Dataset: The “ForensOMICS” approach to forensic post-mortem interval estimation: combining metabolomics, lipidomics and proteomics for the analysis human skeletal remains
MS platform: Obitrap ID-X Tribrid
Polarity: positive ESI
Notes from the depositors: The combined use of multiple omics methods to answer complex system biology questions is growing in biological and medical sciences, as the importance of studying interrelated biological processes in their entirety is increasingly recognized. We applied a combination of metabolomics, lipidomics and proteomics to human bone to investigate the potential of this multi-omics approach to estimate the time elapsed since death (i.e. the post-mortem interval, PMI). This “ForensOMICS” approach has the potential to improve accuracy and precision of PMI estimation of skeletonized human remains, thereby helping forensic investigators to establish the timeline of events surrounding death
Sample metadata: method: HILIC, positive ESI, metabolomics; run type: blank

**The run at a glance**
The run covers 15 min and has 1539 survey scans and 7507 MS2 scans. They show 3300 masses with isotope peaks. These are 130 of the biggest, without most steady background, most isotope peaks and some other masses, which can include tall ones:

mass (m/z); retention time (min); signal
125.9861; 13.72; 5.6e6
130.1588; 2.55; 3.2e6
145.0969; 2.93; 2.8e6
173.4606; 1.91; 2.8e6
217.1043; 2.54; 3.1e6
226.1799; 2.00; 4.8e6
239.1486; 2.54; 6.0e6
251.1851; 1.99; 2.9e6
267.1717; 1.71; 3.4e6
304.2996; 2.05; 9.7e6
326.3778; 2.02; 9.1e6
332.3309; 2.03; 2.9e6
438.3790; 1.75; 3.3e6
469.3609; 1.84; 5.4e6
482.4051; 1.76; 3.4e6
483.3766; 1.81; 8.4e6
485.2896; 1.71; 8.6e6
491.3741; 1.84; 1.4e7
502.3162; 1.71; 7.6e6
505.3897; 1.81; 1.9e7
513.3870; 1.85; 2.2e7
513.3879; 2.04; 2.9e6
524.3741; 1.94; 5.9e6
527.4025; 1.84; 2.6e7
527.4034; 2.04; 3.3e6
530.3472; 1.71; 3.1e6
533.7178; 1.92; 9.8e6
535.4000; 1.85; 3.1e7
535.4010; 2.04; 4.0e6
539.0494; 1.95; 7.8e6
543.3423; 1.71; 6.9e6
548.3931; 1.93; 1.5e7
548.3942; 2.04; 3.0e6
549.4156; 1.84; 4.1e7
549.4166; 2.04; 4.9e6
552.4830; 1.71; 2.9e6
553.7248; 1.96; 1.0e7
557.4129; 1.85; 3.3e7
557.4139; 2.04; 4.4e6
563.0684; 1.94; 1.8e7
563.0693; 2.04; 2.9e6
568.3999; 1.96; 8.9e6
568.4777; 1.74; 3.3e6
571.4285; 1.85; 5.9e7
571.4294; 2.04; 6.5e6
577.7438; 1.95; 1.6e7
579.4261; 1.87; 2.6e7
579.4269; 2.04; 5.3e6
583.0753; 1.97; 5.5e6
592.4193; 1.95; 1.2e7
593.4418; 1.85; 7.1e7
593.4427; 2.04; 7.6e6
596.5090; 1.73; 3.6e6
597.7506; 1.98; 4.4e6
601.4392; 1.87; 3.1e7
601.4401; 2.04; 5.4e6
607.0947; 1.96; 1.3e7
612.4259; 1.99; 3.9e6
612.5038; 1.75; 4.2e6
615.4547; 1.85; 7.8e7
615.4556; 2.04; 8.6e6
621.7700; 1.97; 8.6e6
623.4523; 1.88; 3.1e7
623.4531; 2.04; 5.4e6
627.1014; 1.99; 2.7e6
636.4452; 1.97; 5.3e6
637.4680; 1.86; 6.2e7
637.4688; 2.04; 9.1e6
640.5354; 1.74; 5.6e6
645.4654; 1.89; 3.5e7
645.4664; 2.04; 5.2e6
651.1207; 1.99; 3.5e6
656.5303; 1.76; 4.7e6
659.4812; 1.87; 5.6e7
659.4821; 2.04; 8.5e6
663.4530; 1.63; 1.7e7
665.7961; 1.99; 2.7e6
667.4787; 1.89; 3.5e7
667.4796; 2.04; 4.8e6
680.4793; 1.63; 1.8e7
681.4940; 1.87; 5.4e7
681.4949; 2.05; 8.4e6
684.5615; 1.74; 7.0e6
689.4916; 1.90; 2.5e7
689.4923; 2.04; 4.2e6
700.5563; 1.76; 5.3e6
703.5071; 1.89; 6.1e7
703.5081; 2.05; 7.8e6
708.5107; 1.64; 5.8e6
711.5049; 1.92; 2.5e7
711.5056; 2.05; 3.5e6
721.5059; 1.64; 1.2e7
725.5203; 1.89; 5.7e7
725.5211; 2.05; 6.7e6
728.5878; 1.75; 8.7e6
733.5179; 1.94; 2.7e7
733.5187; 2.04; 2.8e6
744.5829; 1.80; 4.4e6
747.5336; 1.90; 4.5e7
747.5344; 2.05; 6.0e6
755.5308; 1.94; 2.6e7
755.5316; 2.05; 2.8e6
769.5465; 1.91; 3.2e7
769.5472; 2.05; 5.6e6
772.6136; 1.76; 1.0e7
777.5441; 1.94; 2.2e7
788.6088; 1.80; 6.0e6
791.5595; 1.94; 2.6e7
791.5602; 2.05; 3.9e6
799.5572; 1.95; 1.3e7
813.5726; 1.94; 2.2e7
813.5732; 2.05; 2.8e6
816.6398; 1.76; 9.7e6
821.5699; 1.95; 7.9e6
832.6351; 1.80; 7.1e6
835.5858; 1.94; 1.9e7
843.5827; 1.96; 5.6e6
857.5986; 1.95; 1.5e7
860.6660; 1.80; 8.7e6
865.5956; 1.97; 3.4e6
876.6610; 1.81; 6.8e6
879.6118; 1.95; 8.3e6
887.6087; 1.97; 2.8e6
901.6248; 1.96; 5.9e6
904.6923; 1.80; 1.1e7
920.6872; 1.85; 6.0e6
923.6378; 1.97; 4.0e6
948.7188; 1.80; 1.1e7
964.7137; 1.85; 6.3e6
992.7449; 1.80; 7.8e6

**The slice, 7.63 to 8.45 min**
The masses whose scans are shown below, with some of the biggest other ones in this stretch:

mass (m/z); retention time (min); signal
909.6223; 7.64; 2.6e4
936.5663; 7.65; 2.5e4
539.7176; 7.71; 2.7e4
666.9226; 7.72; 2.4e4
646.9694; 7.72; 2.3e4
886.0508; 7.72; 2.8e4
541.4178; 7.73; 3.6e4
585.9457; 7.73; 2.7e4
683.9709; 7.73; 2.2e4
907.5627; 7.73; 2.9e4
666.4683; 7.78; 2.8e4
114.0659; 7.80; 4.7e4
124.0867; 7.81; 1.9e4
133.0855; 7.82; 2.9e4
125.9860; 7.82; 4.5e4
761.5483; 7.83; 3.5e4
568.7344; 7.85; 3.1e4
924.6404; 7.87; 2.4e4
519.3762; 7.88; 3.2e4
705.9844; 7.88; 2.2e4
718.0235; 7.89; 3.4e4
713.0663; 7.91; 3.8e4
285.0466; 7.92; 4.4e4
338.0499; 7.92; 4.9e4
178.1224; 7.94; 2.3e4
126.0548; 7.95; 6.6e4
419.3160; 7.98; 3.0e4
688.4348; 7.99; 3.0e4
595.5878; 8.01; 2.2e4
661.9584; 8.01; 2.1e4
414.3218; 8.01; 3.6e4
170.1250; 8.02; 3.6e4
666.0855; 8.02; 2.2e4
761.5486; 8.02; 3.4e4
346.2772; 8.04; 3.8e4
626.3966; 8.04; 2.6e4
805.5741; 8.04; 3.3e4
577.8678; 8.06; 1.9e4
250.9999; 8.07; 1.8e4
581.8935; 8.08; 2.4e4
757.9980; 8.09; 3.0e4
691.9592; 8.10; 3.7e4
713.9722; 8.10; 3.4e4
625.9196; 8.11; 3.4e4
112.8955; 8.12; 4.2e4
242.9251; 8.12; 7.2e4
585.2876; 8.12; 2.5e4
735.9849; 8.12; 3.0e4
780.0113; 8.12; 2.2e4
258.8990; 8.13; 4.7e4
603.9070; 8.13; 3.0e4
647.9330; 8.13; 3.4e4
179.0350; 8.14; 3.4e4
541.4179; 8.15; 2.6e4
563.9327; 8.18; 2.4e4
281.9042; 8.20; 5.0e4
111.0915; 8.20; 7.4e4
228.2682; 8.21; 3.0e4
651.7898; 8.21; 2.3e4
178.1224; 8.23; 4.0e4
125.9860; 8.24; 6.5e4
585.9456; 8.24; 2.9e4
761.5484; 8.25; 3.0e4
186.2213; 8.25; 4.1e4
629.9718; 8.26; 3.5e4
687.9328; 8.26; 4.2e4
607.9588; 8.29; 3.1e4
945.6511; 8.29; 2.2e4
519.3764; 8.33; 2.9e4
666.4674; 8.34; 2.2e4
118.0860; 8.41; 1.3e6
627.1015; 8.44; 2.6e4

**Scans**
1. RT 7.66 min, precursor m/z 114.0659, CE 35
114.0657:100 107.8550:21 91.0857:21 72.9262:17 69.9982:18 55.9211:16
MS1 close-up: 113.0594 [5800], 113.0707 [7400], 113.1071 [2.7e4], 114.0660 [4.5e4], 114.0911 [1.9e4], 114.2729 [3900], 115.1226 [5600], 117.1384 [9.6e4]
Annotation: Best ion formula, uncertain: C4H8N3O+. This scan alone may not settle the call.

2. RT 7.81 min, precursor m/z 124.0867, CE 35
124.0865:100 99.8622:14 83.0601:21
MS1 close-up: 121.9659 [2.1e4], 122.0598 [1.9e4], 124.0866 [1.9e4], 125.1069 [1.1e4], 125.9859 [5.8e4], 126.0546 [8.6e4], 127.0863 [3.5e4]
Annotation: The ion is C6H10N3+. This ion alone may not settle the call. Confidence 0.96.
Annotated peaks:
- m/z 124.0865 C6H10N3+ precursor
- m/z 83.0601 C4H7N2+ (C2H3N lost)

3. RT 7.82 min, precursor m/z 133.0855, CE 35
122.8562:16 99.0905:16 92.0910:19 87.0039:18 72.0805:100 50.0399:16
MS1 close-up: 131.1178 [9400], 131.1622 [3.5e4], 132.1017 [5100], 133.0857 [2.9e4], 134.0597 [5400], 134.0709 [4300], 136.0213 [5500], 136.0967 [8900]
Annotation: Best ion formula, uncertain: C6H13O3+. Some main peaks are unassigned, so the spectrum may be mixed.

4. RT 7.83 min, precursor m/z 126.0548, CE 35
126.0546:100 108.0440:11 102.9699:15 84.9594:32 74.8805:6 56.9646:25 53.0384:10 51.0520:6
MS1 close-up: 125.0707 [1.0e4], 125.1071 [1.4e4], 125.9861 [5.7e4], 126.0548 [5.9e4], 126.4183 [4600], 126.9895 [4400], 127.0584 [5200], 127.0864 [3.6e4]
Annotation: Ion C6H8NO2+, likely [M+H]+ of C6H7NO2; structure open. The spectrum may be mixed.

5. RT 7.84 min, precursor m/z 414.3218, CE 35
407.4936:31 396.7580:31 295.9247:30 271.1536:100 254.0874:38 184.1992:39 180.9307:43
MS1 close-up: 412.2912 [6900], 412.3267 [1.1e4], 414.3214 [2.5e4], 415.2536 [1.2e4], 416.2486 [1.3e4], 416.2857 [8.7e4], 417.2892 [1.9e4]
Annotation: Best ion formula, uncertain: C23H44NO5+. This scan alone may not settle the call. Some main peaks are unassigned, so the spectrum may be mixed.

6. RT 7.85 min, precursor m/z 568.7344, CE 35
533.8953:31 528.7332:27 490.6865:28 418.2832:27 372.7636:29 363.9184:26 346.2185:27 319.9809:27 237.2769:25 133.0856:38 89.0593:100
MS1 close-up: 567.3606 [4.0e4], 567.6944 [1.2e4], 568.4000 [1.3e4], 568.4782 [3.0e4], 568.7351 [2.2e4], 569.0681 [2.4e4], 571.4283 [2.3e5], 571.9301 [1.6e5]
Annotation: No confident match or formula. The spectrum may be mixed.

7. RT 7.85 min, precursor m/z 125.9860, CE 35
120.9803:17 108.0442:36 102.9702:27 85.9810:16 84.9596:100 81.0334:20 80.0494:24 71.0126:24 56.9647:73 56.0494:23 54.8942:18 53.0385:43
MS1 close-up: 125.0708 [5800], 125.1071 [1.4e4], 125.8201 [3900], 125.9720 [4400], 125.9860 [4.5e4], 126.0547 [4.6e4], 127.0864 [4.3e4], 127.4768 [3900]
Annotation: Not annotated. The spectrum may be mixed.

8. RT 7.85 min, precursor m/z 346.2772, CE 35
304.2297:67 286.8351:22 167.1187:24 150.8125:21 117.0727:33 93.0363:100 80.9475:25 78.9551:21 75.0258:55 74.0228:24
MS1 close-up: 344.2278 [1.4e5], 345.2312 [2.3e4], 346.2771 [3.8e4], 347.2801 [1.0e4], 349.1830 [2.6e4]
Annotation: Neutral losses: C3H6 to 304.2297.

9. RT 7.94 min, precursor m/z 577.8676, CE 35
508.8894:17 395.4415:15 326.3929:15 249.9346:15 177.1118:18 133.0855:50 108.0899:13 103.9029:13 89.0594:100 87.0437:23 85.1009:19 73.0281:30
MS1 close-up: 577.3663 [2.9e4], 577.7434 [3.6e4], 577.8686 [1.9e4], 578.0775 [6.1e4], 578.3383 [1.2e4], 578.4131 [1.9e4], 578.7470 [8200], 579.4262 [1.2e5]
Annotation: No confident match or formula. The spectrum may be mixed.

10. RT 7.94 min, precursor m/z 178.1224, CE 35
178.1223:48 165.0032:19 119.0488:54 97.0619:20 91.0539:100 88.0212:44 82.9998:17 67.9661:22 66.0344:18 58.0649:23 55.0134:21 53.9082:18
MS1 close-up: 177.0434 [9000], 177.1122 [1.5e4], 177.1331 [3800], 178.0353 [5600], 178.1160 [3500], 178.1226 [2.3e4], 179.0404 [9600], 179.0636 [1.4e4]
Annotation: The ion is C11H16NO+. Confidence 0.92.
Annotated peaks:
- m/z 178.1223 C11H16NO+ precursor
- m/z 119.0488 C8H7O+ (C3H9N lost)
- m/z 91.0539 C7H7+ (C4H9NO lost)
- m/z 66.0344 C4H4N+ (C7H12O lost)
- m/z 58.0649 C3H8N+ (C8H8O lost)

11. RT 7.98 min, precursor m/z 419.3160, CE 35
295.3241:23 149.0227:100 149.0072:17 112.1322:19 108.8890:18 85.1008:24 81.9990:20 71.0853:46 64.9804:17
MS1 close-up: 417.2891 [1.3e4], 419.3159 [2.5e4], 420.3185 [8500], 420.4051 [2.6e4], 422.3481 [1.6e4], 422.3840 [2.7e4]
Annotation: The ion is C26H43O4+. Confidence 0.97.
Annotated peaks:
- m/z 149.0227 C8H5O3+
- m/z 85.1008 C6H13+
- m/z 71.0853 C5H11+
Structure candidates for C26H42O4 [M+H]+, most likely first:
- Diisononyl phthalate, CC(C)CCCCCCOC(=O)c1ccccc1C(=O)OCCCCCCC(C)C: 0.26
- Octyl decyl phthalate, CCCCCCCCCCOC(=O)c1ccccc1C(=O)OCCCCCCCC: 0.06
- Maxacalcitol, C=C1C(=CC=C2CCCC3(C)C2CCC3C(C)OCCC(C)(C)O)CC(O)CC1O: 0.05
- CC(C)CCCCCCCCCCCOC(=O)c1ccccc1C(=O)OCC(C)C: 0.03
- Dinonyl phthalate, CCCCCCCCCOC(=O)c1ccccc1C(=O)OCCCCCCCCC: 0.03
- none of these: 0.57

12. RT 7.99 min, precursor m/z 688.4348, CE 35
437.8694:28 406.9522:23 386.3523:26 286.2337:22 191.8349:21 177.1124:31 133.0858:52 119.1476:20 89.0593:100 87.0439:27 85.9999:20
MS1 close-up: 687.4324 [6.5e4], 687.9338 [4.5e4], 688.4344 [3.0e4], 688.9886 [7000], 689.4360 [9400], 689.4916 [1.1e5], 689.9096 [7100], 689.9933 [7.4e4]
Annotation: Unknown. The spectrum may be mixed.

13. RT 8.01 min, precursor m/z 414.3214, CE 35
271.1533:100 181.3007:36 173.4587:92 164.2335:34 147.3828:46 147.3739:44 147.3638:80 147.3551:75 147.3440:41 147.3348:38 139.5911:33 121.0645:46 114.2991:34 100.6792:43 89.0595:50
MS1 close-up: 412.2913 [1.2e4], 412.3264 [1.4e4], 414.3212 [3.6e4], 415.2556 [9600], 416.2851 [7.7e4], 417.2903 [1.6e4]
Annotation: Best ion formula, uncertain: C23H44NO5+. Some main peaks are unassigned, so the spectrum may be mixed.

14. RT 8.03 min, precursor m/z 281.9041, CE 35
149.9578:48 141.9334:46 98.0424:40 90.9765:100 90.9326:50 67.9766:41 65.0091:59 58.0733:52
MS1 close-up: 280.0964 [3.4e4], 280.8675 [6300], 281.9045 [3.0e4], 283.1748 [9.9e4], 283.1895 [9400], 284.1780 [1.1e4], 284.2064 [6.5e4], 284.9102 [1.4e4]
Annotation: Reads as inorganic or metal-containing ion. Confidence 0.65.

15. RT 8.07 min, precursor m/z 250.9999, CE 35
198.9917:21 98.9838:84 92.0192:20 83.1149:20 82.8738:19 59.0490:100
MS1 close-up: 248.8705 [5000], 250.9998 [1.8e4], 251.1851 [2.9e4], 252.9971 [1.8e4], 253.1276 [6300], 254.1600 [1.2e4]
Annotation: Best ion formula, uncertain: C6H14Cl2O4P+. Confidence 0.52. The spectrum may be mixed.
Annotated peaks:
- m/z 59.0490 C3H7O+ (C3H7Cl2O3P lost)
Structure candidates for C6H13Cl2O4P [M+H]+, most likely first:
- Bis-(1-chloro-2-propyl) phosphate, CC(CCl)OP(=O)(O)OC(C)CCl: 0.43
- none of these: 0.57

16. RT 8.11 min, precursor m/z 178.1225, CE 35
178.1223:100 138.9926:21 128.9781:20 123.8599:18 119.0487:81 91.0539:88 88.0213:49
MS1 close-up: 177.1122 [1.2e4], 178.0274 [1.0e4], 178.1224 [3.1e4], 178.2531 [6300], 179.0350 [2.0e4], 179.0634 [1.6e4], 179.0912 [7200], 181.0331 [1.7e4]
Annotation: The ion is C11H16NO+. Confidence 1.00.
Annotated peaks:
- m/z 178.1223 C11H16NO+ precursor
- m/z 119.0487 C8H7O+ (C3H9N lost)
- m/z 91.0539 C7H7+ (C4H9NO lost)
Structure candidates for C11H16NO [M]+, most likely first:
- [(E)-2-(4-hydroxyphenyl)ethenyl]-trimethylazanium, C[N+](C)(C)C=Cc1ccc(O)cc1: 0.12
- trimethyl(phenacyl)azanium, C[N+](C)(C)CC(=O)c1ccccc1: 0.10
- trimethyl-(4-methylbenzoyl)azanium, Cc1ccc(C(=O)[N+](C)(C)C)cc1: 0.06
- (2-formylphenyl)methyl-trimethylazanium, C[N+](C)(C)Cc1ccccc1C=O: 0.05
- none of these: 0.67

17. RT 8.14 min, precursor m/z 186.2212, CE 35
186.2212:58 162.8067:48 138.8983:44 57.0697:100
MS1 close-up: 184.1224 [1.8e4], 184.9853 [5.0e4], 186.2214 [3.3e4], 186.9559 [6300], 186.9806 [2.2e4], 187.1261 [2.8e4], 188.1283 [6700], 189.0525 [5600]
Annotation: The ion is C12H28N+. Confidence 0.97.
Annotated peaks:
- m/z 186.2212 C12H28N+ precursor
- m/z 57.0697 C4H9+ (C8H19N lost)

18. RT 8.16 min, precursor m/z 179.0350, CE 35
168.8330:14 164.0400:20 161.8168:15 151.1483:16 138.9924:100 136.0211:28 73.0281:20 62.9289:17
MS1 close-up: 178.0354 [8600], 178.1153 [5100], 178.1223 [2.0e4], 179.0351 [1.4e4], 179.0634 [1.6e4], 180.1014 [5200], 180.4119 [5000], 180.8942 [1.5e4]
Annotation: No confident match or formula. The spectrum may be mixed.

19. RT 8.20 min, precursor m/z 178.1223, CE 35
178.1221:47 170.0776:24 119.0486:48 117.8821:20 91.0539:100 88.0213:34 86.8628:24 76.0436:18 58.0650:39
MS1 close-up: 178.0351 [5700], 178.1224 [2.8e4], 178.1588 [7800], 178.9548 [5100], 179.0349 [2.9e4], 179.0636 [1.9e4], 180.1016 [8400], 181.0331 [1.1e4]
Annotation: The ion is C11H16NO+. Confidence 1.00.
Annotated peaks:
- m/z 178.1221 C11H16NO+ precursor
- m/z 119.0486 C8H7O+ (C3H9N lost)
- m/z 91.0539 C7H7+ (C4H9NO lost)
- m/z 58.0650 C3H8N+ (C8H8O lost)
Structure candidates for C11H16NO [M]+, most likely first:
- trimethyl(phenacyl)azanium, C[N+](C)(C)CC(=O)c1ccccc1: 0.31
- none of these: 0.69

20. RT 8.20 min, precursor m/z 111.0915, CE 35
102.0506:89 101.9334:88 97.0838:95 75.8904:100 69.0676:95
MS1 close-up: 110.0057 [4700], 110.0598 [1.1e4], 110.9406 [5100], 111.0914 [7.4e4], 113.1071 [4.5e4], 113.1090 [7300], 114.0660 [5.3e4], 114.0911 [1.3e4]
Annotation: Best ion formula, uncertain: C6H11N2+. This ion alone may not settle the call. Some main peaks are unassigned, so the spectrum may be mixed.

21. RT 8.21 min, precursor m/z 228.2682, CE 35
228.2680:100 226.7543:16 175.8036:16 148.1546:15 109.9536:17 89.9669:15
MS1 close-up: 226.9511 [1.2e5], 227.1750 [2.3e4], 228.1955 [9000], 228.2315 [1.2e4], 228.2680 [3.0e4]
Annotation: Best ion formula, uncertain: C15H34N+. This scan alone may not settle the call.

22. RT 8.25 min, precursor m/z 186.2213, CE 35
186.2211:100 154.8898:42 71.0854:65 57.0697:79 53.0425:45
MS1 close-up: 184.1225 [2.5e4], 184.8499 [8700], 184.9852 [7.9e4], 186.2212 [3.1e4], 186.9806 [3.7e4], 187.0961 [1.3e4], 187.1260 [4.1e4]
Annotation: The ion is C12H28N+. Confidence 1.00.
Annotated peaks:
- m/z 186.2211 C12H28N+ precursor
- m/z 71.0854 C5H11+ (C7H17N lost)
- m/z 57.0697 C4H9+ (C8H19N lost)

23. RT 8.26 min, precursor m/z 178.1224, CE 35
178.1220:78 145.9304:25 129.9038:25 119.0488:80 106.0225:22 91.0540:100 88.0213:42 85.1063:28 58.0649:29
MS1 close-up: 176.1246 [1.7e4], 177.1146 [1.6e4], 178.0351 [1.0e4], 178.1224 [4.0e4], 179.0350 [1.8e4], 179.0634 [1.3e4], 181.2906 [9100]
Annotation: The ion is C11H16NO+. Confidence 1.00.
Annotated peaks:
- m/z 178.1220 C11H16NO+ precursor
- m/z 119.0488 C8H7O+ (C3H9N lost)
- m/z 91.0540 C7H7+ (C4H9NO lost)
- m/z 58.0649 C3H8N+ (C8H8O lost)
Structure candidates for C11H16NO [M]+, most likely first:
- trimethyl(phenacyl)azanium, C[N+](C)(C)CC(=O)c1ccccc1: 0.31
- none of these: 0.69

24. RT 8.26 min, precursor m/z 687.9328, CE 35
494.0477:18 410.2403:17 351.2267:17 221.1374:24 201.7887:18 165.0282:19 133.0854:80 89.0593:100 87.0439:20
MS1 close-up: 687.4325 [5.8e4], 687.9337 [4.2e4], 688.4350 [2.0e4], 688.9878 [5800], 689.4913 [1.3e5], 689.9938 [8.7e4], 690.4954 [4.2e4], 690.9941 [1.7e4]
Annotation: Not annotated. The spectrum may be mixed.

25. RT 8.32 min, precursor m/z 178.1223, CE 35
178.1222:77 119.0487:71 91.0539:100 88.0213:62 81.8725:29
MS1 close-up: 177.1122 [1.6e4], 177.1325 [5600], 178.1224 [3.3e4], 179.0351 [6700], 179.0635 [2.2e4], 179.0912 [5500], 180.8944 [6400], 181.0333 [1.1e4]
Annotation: The ion is C11H16NO+. Confidence 0.99.
Annotated peaks:
- m/z 178.1222 C11H16NO+ precursor
- m/z 119.0487 C8H7O+ (C3H9N lost)
- m/z 91.0539 C7H7+ (C4H9NO lost)

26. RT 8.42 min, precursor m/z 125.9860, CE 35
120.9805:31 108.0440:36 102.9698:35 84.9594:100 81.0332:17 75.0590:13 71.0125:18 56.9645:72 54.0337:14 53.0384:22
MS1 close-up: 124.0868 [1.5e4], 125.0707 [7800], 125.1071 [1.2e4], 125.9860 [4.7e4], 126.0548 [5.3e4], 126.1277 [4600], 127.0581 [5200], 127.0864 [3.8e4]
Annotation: Probably not a sample metabolite as such: calcium adduct ion, CaC3H4NO2+. Confidence 0.65. The spectrum may be mixed.

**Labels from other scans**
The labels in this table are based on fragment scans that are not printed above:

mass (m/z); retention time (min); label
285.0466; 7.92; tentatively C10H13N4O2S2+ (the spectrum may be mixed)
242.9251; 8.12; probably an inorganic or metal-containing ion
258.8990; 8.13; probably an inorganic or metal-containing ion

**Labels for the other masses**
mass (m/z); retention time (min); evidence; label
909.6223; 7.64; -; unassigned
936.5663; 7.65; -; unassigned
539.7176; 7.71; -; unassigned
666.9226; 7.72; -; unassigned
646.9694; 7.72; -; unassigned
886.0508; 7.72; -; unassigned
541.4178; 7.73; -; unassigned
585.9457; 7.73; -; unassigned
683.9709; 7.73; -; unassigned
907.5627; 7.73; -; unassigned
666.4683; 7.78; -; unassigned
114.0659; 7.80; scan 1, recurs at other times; tentatively C4H8N3O+ (perhaps background, or a peak's tail)
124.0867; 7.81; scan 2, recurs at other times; probably C6H10N3+ (perhaps background, or a peak's tail)
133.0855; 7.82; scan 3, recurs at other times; tentatively C6H13O3+ (the spectrum may be mixed) (perhaps background, or a peak's tail)
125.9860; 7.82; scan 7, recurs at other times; unassigned (perhaps background, or a peak's tail)
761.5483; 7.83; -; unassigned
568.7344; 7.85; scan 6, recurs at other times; unassigned (perhaps background, or a peak's tail)
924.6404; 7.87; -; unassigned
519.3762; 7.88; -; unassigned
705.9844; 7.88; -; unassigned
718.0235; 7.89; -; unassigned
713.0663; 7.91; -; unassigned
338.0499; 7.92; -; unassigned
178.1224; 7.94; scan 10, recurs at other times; C11H16NO+ (perhaps background, or a peak's tail)
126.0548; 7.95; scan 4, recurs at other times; probably C6H7NO2 [M+H]+ (the spectrum may be mixed) (perhaps background, or a peak's tail)
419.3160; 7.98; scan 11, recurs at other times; C26H43O4+ (perhaps background, or a peak's tail)
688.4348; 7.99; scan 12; unassigned
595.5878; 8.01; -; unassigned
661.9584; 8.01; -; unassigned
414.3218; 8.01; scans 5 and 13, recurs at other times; tentatively C23H44NO5+ (the spectrum may be mixed) (perhaps background, or a peak's tail)
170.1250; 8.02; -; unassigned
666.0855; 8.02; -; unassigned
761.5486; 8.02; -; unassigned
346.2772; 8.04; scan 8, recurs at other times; unassigned (perhaps background, or a peak's tail)
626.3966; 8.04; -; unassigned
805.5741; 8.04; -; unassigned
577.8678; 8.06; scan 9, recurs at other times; unassigned (perhaps background, or a peak's tail)
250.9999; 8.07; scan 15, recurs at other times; tentatively C6H14Cl2O4P+ (the spectrum may be mixed) (perhaps background, or a peak's tail)
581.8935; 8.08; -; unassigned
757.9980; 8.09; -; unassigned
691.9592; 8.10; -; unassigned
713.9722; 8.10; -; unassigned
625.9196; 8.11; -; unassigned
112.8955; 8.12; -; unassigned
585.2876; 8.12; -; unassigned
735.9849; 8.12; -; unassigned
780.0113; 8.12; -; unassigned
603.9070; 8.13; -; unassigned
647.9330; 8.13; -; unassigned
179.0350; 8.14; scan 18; unassigned
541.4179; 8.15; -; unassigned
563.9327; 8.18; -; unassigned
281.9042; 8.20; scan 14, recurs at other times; probably an inorganic or metal-containing ion (perhaps background, or a peak's tail)
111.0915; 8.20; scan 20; tentatively C6H11N2+ (the spectrum may be mixed)
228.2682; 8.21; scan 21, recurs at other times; tentatively C15H34N+ (perhaps background, or a peak's tail)
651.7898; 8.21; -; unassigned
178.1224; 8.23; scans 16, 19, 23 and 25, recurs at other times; C11H16NO+ (perhaps background, or a peak's tail)
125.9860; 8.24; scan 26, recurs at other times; probably a calcium adduct ion (perhaps background, or a peak's tail)
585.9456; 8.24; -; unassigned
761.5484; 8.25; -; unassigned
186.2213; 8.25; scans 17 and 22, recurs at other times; C12H28N+ (perhaps background, or a peak's tail)
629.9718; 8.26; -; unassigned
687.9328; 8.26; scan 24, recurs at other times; unassigned (perhaps background, or a peak's tail)
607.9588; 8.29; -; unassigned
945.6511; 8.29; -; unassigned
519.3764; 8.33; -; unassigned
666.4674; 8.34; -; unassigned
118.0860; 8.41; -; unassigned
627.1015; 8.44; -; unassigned